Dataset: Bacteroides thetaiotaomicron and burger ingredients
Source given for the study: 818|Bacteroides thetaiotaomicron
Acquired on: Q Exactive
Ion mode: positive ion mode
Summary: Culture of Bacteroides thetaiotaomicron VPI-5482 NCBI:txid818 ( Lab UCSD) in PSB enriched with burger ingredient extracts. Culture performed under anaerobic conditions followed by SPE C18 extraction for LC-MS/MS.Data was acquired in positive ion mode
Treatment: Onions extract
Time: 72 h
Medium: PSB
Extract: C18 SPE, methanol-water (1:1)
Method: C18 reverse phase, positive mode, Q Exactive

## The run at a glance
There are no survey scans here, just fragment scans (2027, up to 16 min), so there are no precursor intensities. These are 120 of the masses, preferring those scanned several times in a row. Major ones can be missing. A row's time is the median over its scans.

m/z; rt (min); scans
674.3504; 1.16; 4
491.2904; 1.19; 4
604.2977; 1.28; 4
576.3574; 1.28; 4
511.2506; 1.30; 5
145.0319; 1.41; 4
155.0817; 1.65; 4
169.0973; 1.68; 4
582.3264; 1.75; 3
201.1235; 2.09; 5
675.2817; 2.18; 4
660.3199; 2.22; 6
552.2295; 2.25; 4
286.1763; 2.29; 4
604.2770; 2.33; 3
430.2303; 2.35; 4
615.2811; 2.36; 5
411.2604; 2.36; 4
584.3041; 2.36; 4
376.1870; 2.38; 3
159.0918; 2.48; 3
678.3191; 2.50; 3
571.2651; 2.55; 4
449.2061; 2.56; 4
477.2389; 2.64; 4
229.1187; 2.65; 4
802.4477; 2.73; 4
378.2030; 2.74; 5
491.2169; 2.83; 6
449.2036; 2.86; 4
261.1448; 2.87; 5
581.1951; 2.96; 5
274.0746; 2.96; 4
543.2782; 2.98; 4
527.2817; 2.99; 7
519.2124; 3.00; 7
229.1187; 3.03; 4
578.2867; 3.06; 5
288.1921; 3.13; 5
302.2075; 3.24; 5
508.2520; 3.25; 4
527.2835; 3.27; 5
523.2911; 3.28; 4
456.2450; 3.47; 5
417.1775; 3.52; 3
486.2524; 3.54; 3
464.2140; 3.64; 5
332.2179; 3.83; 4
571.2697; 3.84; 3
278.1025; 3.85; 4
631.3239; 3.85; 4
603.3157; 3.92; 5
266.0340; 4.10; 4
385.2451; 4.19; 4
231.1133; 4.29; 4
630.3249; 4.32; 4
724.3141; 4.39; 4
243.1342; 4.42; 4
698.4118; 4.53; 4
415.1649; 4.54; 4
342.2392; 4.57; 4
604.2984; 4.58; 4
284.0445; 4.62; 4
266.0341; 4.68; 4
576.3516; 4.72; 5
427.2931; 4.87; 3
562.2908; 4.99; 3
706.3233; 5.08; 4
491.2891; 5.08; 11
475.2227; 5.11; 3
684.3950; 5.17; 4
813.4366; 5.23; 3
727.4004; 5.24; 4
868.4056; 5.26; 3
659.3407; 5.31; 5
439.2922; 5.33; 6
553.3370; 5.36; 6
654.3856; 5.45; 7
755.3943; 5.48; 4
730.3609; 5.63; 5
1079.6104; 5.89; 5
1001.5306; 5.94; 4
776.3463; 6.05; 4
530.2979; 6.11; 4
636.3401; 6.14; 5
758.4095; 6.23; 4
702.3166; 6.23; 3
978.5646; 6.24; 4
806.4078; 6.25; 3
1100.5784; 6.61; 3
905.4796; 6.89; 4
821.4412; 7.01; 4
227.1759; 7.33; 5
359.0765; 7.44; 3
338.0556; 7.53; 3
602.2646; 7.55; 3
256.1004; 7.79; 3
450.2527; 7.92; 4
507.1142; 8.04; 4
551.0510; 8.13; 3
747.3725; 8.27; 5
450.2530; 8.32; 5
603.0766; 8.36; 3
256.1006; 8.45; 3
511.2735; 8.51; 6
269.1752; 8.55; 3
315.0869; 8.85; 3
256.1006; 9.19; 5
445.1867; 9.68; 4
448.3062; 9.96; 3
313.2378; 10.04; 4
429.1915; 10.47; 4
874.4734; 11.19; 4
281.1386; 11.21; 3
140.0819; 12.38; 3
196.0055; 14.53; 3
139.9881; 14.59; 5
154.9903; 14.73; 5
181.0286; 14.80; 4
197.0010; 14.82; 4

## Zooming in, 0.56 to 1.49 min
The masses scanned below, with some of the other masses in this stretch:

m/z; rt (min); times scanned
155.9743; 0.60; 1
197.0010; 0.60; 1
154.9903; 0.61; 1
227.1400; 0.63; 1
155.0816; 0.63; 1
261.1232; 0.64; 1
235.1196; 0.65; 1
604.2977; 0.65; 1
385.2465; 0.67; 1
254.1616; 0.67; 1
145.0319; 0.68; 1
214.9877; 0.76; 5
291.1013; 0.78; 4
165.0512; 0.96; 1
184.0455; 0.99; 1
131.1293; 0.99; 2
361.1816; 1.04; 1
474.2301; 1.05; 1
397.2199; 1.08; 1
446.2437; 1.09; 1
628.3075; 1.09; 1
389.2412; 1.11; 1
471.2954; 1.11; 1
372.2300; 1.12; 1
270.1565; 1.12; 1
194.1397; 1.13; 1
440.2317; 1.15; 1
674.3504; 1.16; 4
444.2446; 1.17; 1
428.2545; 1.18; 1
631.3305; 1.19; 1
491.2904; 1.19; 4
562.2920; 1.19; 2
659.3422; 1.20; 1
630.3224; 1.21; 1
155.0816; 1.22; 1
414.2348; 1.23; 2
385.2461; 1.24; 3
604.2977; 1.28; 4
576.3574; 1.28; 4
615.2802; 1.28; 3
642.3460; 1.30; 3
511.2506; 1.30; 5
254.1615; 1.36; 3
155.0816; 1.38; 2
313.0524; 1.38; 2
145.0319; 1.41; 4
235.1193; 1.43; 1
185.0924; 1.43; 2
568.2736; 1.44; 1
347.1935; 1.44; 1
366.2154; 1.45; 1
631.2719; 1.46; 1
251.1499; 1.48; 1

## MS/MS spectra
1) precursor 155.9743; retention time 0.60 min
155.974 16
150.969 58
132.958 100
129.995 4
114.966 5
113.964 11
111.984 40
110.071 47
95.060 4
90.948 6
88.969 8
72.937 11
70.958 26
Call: Reads as inorganic or metal-containing ion.

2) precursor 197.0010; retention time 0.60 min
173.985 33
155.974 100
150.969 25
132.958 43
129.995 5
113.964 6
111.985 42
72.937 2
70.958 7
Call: Reads as inorganic or metal-containing ion.

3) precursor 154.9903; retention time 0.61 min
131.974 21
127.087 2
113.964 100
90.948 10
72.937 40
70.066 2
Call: Reads as inorganic or metal-containing ion.

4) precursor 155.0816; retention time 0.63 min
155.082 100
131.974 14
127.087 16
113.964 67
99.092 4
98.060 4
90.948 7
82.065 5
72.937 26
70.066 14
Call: Ion formula C7H11N2O2+; adduct and structure open.

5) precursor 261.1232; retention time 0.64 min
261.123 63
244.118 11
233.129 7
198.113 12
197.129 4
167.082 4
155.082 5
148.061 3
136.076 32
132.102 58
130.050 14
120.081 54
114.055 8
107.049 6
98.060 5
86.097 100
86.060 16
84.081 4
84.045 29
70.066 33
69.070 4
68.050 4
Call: Likely cyclo(tyrosyl-prolyl), O=C1NC(Cc2ccc(O)cc2)C(=O)N2CCCC12 or a close isomer (C14H16N2O3, [M+H]+). Likely class: Carboxylic acids and derivatives.
Fragment ions: m/z 70.066 C4H8N+; m/z 84.045 C4H6NO+; m/z 84.081 C5H10N+; m/z 86.060 C4H8NO+; m/z 86.097 C5H12N+; m/z 98.060 C5H8NO+; m/z 107.049 C7H7O+; m/z 114.055 C5H8NO2+; m/z 120.081 C8H10N+; m/z 130.050 C5H8NO3+; m/z 136.076 C8H10NO+; m/z 155.082 C7H11N2O2+; m/z 167.082 C8H11N2O2+; m/z 233.129 C13H17N2O2+; m/z 261.123 C14H17N2O3+ (precursor)

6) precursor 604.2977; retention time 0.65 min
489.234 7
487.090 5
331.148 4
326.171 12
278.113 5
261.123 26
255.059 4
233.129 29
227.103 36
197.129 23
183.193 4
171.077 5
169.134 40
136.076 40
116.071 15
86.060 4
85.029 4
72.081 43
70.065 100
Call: [M+H]+ of C29H41N5O9; a weak lead is beta-casochemotide-1, CC(C)C(NC(=O)C1CCCN1C(=O)C(N)Cc1ccc(O)cc1)C(=O)NC(CCC(=O)O)C(=O)N1CCCC1C(=O)O or something close to it. Likely class: Polypeptides.
Ranked candidates for C29H41N5O9 [M+H]+: 0.44 beta-casochemotide-1, CC(C)C(NC(=O)C1CCCN1C(=O)C(N)Cc1ccc(O)cc1)C(=O)NC(CCC(=O)O)C(=O)N1CCCC1C(=O)O; 0.56 something else
Fragment ions: m/z 70.065 C4H8N+; m/z 72.081 C4H10N+; m/z 85.029 C4H5O2+; m/z 86.060 C4H8NO+; m/z 116.071 C5H10NO2+; m/z 136.076 C8H10NO+; m/z 169.134 C9H17N2O+; m/z 171.077 C7H11N2O3+; m/z 197.129 C10H17N2O2+; m/z 227.103 C10H15N2O4+; m/z 233.129 C13H17N2O2+; m/z 261.123 C14H17N2O3+; m/z 326.171 C15H24N3O5+; m/z 489.234 C24H33N4O7+

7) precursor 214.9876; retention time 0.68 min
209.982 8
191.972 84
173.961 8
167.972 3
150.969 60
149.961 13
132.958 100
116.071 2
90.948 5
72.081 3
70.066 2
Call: Reads as inorganic or metal-containing ion.

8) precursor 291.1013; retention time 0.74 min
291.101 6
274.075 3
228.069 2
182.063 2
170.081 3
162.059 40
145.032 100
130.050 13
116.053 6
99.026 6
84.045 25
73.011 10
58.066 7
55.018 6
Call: [M+H]+ of C11H18N2O5S; a weak lead is CC=CSCC(NC(=O)CCC(N)C(=O)O)C(=O)O or something close to it. Likely class: Carboxylic acids and derivatives.
Ranked candidates for C11H18N2O5S [M+H]+: 0.39 CC=CSCC(NC(=O)CCC(N)C(=O)O)C(=O)O; 0.61 something else
Fragment ions: m/z 55.018 C3H3O+; m/z 58.066 C3H8N+; m/z 73.011 C3H5S+; m/z 84.045 C4H6NO+; m/z 99.026 C5H7S+; m/z 116.053 C5H10NS+; m/z 130.050 C5H8NO3+; m/z 145.032 C6H9O2S+; m/z 162.059 C6H12NO2S+; m/z 291.101 C11H19N2O5S+ (precursor)

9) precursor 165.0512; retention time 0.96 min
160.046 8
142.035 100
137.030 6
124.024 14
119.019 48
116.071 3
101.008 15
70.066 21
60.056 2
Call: Probably not a sample metabolite as such: magnesium adduct ion, MgC6H9N2O2+.

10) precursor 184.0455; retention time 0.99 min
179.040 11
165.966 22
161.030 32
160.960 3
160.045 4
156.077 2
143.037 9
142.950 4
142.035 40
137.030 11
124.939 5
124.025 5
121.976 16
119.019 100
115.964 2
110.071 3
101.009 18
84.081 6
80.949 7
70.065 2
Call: Losses from the precursor: C2H2O to 142.035.

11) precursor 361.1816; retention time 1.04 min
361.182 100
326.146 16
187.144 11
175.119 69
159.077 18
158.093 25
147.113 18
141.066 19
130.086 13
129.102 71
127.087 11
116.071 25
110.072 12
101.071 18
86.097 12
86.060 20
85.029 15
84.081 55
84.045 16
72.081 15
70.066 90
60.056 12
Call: Ion formula probably C13H25N6O6+.
Ranked candidates for C13H24N6O6 [M+H]+: 0.12 GER, NCC(=O)NC(CCC(=O)O)C(=O)NC(CCCN=C(N)N)C(=O)O; 0.88 something else
Fragment ions: m/z 70.066 C4H8N+; m/z 72.081 C4H10N+; m/z 84.045 C4H6NO+; m/z 84.081 C5H10N+; m/z 85.029 C4H5O2+; m/z 86.060 C4H8NO+; m/z 86.097 C5H12N+; m/z 101.071 C4H9N2O+; m/z 110.072 C5H8N3+; m/z 116.071 C5H10NO2+; m/z 127.087 C6H11N2O+; m/z 129.102 C6H13N2O+; m/z 130.086 C6H12NO2+; m/z 141.066 C6H9N2O2+; m/z 147.113 C6H15N2O2+; m/z 158.093 C6H12N3O2+; m/z 159.077 C6H11N2O3+; m/z 175.119 C6H15N4O2+; m/z 187.144 C9H19N2O2+; m/z 326.146 C13H20N5O5+; m/z 361.182 C13H25N6O6+ (precursor)

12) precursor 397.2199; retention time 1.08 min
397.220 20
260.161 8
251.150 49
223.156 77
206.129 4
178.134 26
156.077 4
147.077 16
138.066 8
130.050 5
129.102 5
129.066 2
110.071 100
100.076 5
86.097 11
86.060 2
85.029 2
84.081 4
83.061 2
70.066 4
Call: [M+H]+ of C17H28N6O5; a weak lead is CCC(C)C(NC(=O)C(N)Cc1cnc[nH]1)C(=O)NC(CCC(N)=O)C(=O)O or something close to it. Likely class: Polypeptides.
Ranked candidates for C17H28N6O5 [M+H]+: 0.18 CCC(C)C(NC(=O)C(N)Cc1cnc[nH]1)C(=O)NC(CCC(N)=O)C(=O)O; 0.10 CC(C)CC(NC(=O)C(N)Cc1cnc[nH]1)C(=O)NC(CCC(N)=O)C(=O)O; 0.72 something else
Fragment ions: m/z 84.081 C5H10N+; m/z 86.097 C5H12N+; m/z 100.076 C5H10NO+; m/z 110.071 C5H8N3+; m/z 129.102 C6H13N2O+; m/z 130.050 C5H8NO3+; m/z 138.066 C6H8N3O+; m/z 147.077 C5H11N2O3+; m/z 156.077 C6H10N3O2+; m/z 178.134 C10H16N3+; m/z 206.129 C11H16N3O+; m/z 223.156 C11H19N4O+; m/z 251.150 C12H19N4O2+; m/z 260.161 C11H22N3O4+; m/z 397.220 C17H29N6O5+ (precursor)

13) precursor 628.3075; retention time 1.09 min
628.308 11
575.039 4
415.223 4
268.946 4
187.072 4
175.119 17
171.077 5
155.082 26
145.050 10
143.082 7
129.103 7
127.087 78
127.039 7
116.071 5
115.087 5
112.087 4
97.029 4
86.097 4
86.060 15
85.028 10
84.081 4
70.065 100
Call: C25H42N9O10+; most likely C25H41N9O10 as [M+H]+. No structure assigned. Likely class: Polypeptides.
Ranked candidates for C25H41N9O10 [M+H]+: 0.06 N=C(N)NCCCC(NC(=O)C(CCC(=O)O)NC(=O)CNC(=O)C1CC(O)CN1C(=O)C1CCCN1C(=O)CN)C(=O)O (in silico); 0.06 NCC(=O)N1CCCC1C(=O)N1CCC(O)C1C(=O)NCC(=O)NC(CCC(=O)O)C(=O)NC(CCCN=C(N)N)C(=O)O; 0.88 something else
Fragment ions: m/z 70.065 C4H8N+; m/z 84.081 C5H10N+; m/z 85.028 C4H5O2+; m/z 86.060 C4H8NO+; m/z 86.097 C5H12N+; m/z 97.029 C5H5O2+; m/z 115.087 C5H11N2O+; m/z 116.071 C5H10NO2+; m/z 127.039 C6H7O3+; m/z 127.087 C6H11N2O+; m/z 129.103 C6H13N2O+; m/z 143.082 C6H11N2O2+; m/z 145.050 C6H9O4+; m/z 155.082 C7H11N2O2+; m/z 171.077 C7H11N2O3+; m/z 175.119 C6H15N4O2+; m/z 628.308 C25H42N9O10+ (precursor)

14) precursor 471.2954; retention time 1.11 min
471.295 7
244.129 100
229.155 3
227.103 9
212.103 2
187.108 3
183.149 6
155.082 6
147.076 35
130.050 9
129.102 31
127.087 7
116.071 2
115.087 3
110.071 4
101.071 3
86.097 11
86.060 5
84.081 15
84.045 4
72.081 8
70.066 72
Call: By mass alone: 155.082 C7H11N2O2+, 147.076 C5H11N2O3+, 130.050 C5H8NO3+, 129.102 C6H13N2O+, 127.087 C6H11N2O+, 86.097 C5H12N+, 86.060 C4H8NO+, 84.081 C5H10N+, 72.081 C4H10N+, 70.066 C4H8N+. Possible markers: 70.066 (proline immonium).

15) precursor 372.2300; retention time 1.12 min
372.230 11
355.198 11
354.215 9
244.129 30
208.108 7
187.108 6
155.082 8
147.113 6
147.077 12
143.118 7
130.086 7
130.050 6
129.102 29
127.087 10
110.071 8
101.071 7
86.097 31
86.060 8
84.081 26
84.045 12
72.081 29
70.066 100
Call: By mass alone: 155.082 C7H11N2O2+, 147.113 C6H15N2O2+, 147.077 C5H11N2O3+, 143.118 C7H15N2O+, 130.086 C6H12NO2+, 130.050 C5H8NO3+, 129.102 C6H13N2O+, 127.087 C6H11N2O+, 110.071 C5H8N3+, 101.071 C4H9N2O+, 86.097 C5H12N+, 86.060 C4H8NO+, 84.081 C5H10N+, 84.045 C4H6NO+, 72.081 C4H10N+, 70.066 C4H8N+. Possible markers: 86.097 (leucine or isoleucine immonium), 84.081 (lysine or pipecolate immonium), 70.066 (proline immonium).

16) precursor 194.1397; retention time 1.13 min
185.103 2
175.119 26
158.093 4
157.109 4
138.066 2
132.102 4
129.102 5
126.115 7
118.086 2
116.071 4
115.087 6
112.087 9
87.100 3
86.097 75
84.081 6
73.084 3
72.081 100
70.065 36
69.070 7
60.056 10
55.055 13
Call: By mass alone: 115.087 C5H11N2O+, 112.087 C5H10N3+, 86.097 C5H12N+, 72.081 C4H10N+. Possible markers: 86.097 (leucine or isoleucine immonium). Ranked ion formulas (unconfirmed): C9H16N5+ 0.46.

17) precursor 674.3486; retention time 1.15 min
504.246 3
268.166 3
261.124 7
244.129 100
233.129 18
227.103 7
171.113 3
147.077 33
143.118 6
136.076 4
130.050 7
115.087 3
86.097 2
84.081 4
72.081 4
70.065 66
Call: [M+H]+ of C32H47N7O9; a weak lead is CC(N)C(=O)NC(C(=O)N1CCCC1C(=O)NC(Cc1ccc(O)cc1)C(=O)N1CCCC1C(=O)NC(CCC(N)=O)C(=O)O)C(C)C or something close to it. Likely class: Carboxylic acids and derivatives.
Ranked candidates for C32H47N7O9 [M+H]+: 0.34 CC(N)C(=O)NC(C(=O)N1CCCC1C(=O)NC(Cc1ccc(O)cc1)C(=O)N1CCCC1C(=O)NC(CCC(N)=O)C(=O)O)C(C)C; 0.66 something else
Fragment ions: m/z 70.065 C4H8N+; m/z 130.050 C5H8NO3+; m/z 143.118 C7H15N2O+; m/z 147.077 C5H11N2O3+; m/z 227.103 C10H15N2O4+; m/z 233.129 C13H17N2O2+; m/z 244.129 C10H18N3O4+; m/z 261.124 C14H17N2O3+

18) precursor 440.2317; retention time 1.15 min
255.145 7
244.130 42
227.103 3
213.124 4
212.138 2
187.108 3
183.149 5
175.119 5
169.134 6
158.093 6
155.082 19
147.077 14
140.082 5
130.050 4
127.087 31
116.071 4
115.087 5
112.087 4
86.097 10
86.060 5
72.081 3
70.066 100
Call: By mass alone: 169.134 C9H17N2O+, 158.093 C6H12N3O2+, 155.082 C7H11N2O2+, 147.077 C5H11N2O3+, 127.087 C6H11N2O+, 115.087 C5H11N2O+, 86.097 C5H12N+, 70.066 C4H8N+. Possible markers: 70.066 (proline immonium).

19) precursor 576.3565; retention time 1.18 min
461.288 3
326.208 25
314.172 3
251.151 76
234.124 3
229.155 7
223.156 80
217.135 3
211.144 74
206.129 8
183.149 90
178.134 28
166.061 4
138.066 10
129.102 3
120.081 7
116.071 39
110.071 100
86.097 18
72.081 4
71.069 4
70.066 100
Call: By mass alone: 138.066 C6H8N3O+, 120.081 C8H10N+, 116.071 C5H10NO2+, 110.071 C5H8N3+, 86.097 C5H12N+, 70.066 C4H8N+. Possible markers: 110.071 (histidine immonium), 86.097 (leucine or isoleucine immonium), 70.066 (proline immonium).

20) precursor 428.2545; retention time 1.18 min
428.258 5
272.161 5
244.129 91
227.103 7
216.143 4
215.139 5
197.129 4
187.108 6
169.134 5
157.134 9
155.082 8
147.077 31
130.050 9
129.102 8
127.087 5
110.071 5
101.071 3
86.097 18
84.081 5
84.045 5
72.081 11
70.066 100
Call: Ranked ion formulas (unconfirmed): C24H34N3O4+ 0.79. If right, neutral C24H33N3O4, [M+H]+. Assuming C24H34N3O4+: fragment formulas: 272.161 C12H22N3O4+, 244.129 C10H18N3O4+, 227.103 C10H15N2O4+, 215.139 C10H19N2O3+, 187.108 C8H15N2O3+, 169.134 C9H17N2O+, 157.134 C8H17N2O+, 155.082 C7H11N2O2+, 147.077 C5H11N2O3+, 130.050 C5H8NO3+, 129.102 C6H13N2O+, 127.087 C6H11N2O+, 110.071 C5H8N3+, 86.097 C5H12N+, 84.081 C5H10N+, 84.045 C4H6NO+, 72.081 C4H10N+, 70.066 C4H8N+.

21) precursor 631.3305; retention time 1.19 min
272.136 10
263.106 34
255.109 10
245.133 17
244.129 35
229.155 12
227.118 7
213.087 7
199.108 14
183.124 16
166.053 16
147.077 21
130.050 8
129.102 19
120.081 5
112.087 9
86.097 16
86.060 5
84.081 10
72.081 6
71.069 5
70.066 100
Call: Ion formula probably C30H44N7O8+. What was isolated is the M+1 isotope of that ion.

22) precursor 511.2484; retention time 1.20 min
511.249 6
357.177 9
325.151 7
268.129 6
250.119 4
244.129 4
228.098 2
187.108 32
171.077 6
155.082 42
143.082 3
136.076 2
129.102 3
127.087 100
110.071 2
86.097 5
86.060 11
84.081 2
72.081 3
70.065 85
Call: By mass alone: 171.077 C7H11N2O3+, 155.082 C7H11N2O2+, 127.087 C6H11N2O+, 86.097 C5H12N+, 86.060 C4H8NO+, 70.065 C4H8N+. Possible markers: 70.065 (proline immonium).

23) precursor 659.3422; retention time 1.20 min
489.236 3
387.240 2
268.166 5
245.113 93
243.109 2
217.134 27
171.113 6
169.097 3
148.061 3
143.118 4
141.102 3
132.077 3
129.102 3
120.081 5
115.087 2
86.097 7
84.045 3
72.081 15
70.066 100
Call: Likely CC(NC(=O)C(N)C(C)C)C(=O)N1CCCC1C(=O)NC(Cc1ccccc1)C(=O)N1CCCC1C(=O)NC(CCC(=O)O)C(=O)O or a close isomer (C32H46N6O9, [M+H]+). Likely class: Carboxylic acids and derivatives.
Fragment ions: m/z 70.066 C4H8N+; m/z 72.081 C4H10N+; m/z 86.097 C5H12N+; m/z 120.081 C8H10N+; m/z 171.113 C8H15N2O2+; m/z 217.134 C13H17N2O+; m/z 245.113 C10H17N2O5+; m/z 268.166 C13H22N3O3+

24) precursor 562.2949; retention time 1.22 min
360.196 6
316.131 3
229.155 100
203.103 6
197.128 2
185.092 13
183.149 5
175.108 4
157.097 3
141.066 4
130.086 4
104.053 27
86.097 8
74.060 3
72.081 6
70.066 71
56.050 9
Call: By mass alone: 86.097 C5H12N+, 72.081 C4H10N+, 70.066 C4H8N+, 56.050 C3H6N+. Possible markers: 70.066 (proline immonium). Ranked ion formulas (unconfirmed): C29H44N3O6S+ 0.46.

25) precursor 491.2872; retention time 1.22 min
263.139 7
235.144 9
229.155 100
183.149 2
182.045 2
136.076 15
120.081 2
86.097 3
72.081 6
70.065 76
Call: Ion formula probably C25H39N4O6+.
Fragment ions: m/z 70.065 C4H8N+; m/z 72.081 C4H10N+; m/z 136.076 C8H10NO+; m/z 229.155 C11H21N2O3+; m/z 235.144 C13H19N2O2+; m/z 263.139 C14H19N2O3+

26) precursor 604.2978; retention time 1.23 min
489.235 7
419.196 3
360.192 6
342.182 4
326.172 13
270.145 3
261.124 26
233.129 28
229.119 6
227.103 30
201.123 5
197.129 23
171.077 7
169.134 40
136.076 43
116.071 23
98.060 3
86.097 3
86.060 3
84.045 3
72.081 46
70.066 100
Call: [M+H]+ of C29H41N5O9; a weak lead is beta-casochemotide-1, CC(C)C(NC(=O)C1CCCN1C(=O)C(N)Cc1ccc(O)cc1)C(=O)NC(CCC(=O)O)C(=O)N1CCCC1C(=O)O or something close to it. Likely class: Polypeptides.
Ranked candidates for C29H41N5O9 [M+H]+: 0.45 beta-casochemotide-1, CC(C)C(NC(=O)C1CCCN1C(=O)C(N)Cc1ccc(O)cc1)C(=O)NC(CCC(=O)O)C(=O)N1CCCC1C(=O)O; 0.55 something else
Fragment ions: m/z 70.066 C4H8N+; m/z 72.081 C4H10N+; m/z 116.071 C5H10NO2+; m/z 136.076 C8H10NO+; m/z 169.134 C9H17N2O+; m/z 171.077 C7H11N2O3+; m/z 197.129 C10H17N2O2+; m/z 201.123 C9H17N2O3+; m/z 227.103 C10H15N2O4+; m/z 229.119 C10H17N2O4+; m/z 233.129 C13H17N2O2+; m/z 261.124 C14H17N2O3+; m/z 326.172 C15H24N3O5+; m/z 360.192 C19H26N3O4+; m/z 489.235 C24H33N4O7+

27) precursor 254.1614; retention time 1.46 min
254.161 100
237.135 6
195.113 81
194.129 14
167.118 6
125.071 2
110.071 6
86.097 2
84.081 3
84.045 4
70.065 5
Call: [M+H]+ of C11H19N5O2; a weak lead is Verpacamide A, NC(N)=NCCCC1NC(=O)C2CCCN2C1=O or something close to it. Likely class: Carboxylic acids and derivatives.
Fragment ions: m/z 70.065 C4H8N+; m/z 84.045 C4H6NO+; m/z 84.081 C5H10N+; m/z 110.071 C5H8N3+; m/z 167.118 C9H15N2O+; m/z 194.129 C10H16N3O+; m/z 195.113 C10H15N2O2+; m/z 237.135 C11H17N4O2+; m/z 254.161 C11H20N5O2+ (precursor)

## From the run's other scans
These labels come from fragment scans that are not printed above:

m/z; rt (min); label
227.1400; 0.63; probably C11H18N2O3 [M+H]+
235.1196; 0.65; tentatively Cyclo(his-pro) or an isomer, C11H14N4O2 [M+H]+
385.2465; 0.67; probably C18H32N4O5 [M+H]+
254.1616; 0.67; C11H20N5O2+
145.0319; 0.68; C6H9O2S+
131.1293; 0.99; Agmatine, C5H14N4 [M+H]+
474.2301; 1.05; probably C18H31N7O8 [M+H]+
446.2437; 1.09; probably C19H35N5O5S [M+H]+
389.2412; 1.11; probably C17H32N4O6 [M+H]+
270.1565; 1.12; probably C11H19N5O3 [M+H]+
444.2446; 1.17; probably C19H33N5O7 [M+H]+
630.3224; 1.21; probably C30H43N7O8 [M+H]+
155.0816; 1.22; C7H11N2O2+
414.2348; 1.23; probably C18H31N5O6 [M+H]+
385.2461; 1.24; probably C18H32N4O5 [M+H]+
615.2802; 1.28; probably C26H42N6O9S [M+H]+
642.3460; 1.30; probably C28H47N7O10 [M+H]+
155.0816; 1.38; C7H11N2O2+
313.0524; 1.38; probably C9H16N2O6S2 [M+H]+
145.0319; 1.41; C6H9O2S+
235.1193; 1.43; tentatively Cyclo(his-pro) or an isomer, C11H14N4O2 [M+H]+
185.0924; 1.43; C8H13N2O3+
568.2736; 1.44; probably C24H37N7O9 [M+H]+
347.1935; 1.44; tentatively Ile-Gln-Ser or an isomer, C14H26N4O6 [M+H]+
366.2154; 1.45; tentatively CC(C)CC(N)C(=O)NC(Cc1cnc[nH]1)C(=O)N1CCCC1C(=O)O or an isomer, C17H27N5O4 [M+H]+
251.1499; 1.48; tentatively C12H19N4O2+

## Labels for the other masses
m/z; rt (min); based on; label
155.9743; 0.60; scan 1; probably an inorganic or metal-containing ion
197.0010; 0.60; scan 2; probably an inorganic or metal-containing ion
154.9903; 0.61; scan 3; probably an inorganic or metal-containing ion
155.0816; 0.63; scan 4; probably C7H11N2O2+
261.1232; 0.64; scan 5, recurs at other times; likely cyclo(tyrosyl-prolyl) or an isomer, C14H16N2O3 [M+H]+ (perhaps background, or a peak's tail)
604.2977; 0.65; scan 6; tentatively beta-casochemotide-1 or an isomer, C29H41N5O9 [M+H]+
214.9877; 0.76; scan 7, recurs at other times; probably an inorganic or metal-containing ion (perhaps background, or a peak's tail)
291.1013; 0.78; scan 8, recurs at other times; tentatively CC=CSCC(NC(=O)CCC(N)C(=O)O)C(=O)O or an isomer, C11H18N2O5S [M+H]+ (perhaps background, or a peak's tail)
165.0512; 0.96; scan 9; probably a magnesium adduct ion
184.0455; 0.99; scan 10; unknown
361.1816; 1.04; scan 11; tentatively C13H25N6O6+
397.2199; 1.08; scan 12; tentatively CCC(C)C(NC(=O)C(N)Cc1cnc[nH]1)C(=O)NC(CCC(N)=O)C(=O)O or an isomer, C17H28N6O5 [M+H]+
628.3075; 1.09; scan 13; probably C25H41N9O10 [M+H]+
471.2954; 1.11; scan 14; unknown
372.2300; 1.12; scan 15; unknown
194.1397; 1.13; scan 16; unknown
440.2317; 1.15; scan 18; unknown
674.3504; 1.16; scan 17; tentatively CC(N)C(=O)NC(C(=O)N1CCCC1C(=O)NC(Cc1ccc(O)cc1)C(=O)N1CCCC1C(=O)NC(CCC(N)=O)C(=O)O)C(C)C or an isomer, C32H47N7O9 [M+H]+
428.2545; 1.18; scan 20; unknown
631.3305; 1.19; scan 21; perhaps an isotope peak of C30H44N7O8+
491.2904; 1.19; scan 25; tentatively C25H39N4O6+
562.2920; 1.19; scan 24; unknown
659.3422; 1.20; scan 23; likely CC(NC(=O)C(N)C(C)C)C(=O)N1CCCC1C(=O)NC(Cc1ccccc1)C(=O)N1CCCC1C(=O)NC(CCC(=O)O)C(=O)O or an isomer, C32H46N6O9 [M+H]+
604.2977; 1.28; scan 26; tentatively beta-casochemotide-1 or an isomer, C29H41N5O9 [M+H]+
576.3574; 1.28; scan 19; unknown
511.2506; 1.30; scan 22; unknown
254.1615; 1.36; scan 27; tentatively Verpacamide A or an isomer, C11H19N5O2 [M+H]+
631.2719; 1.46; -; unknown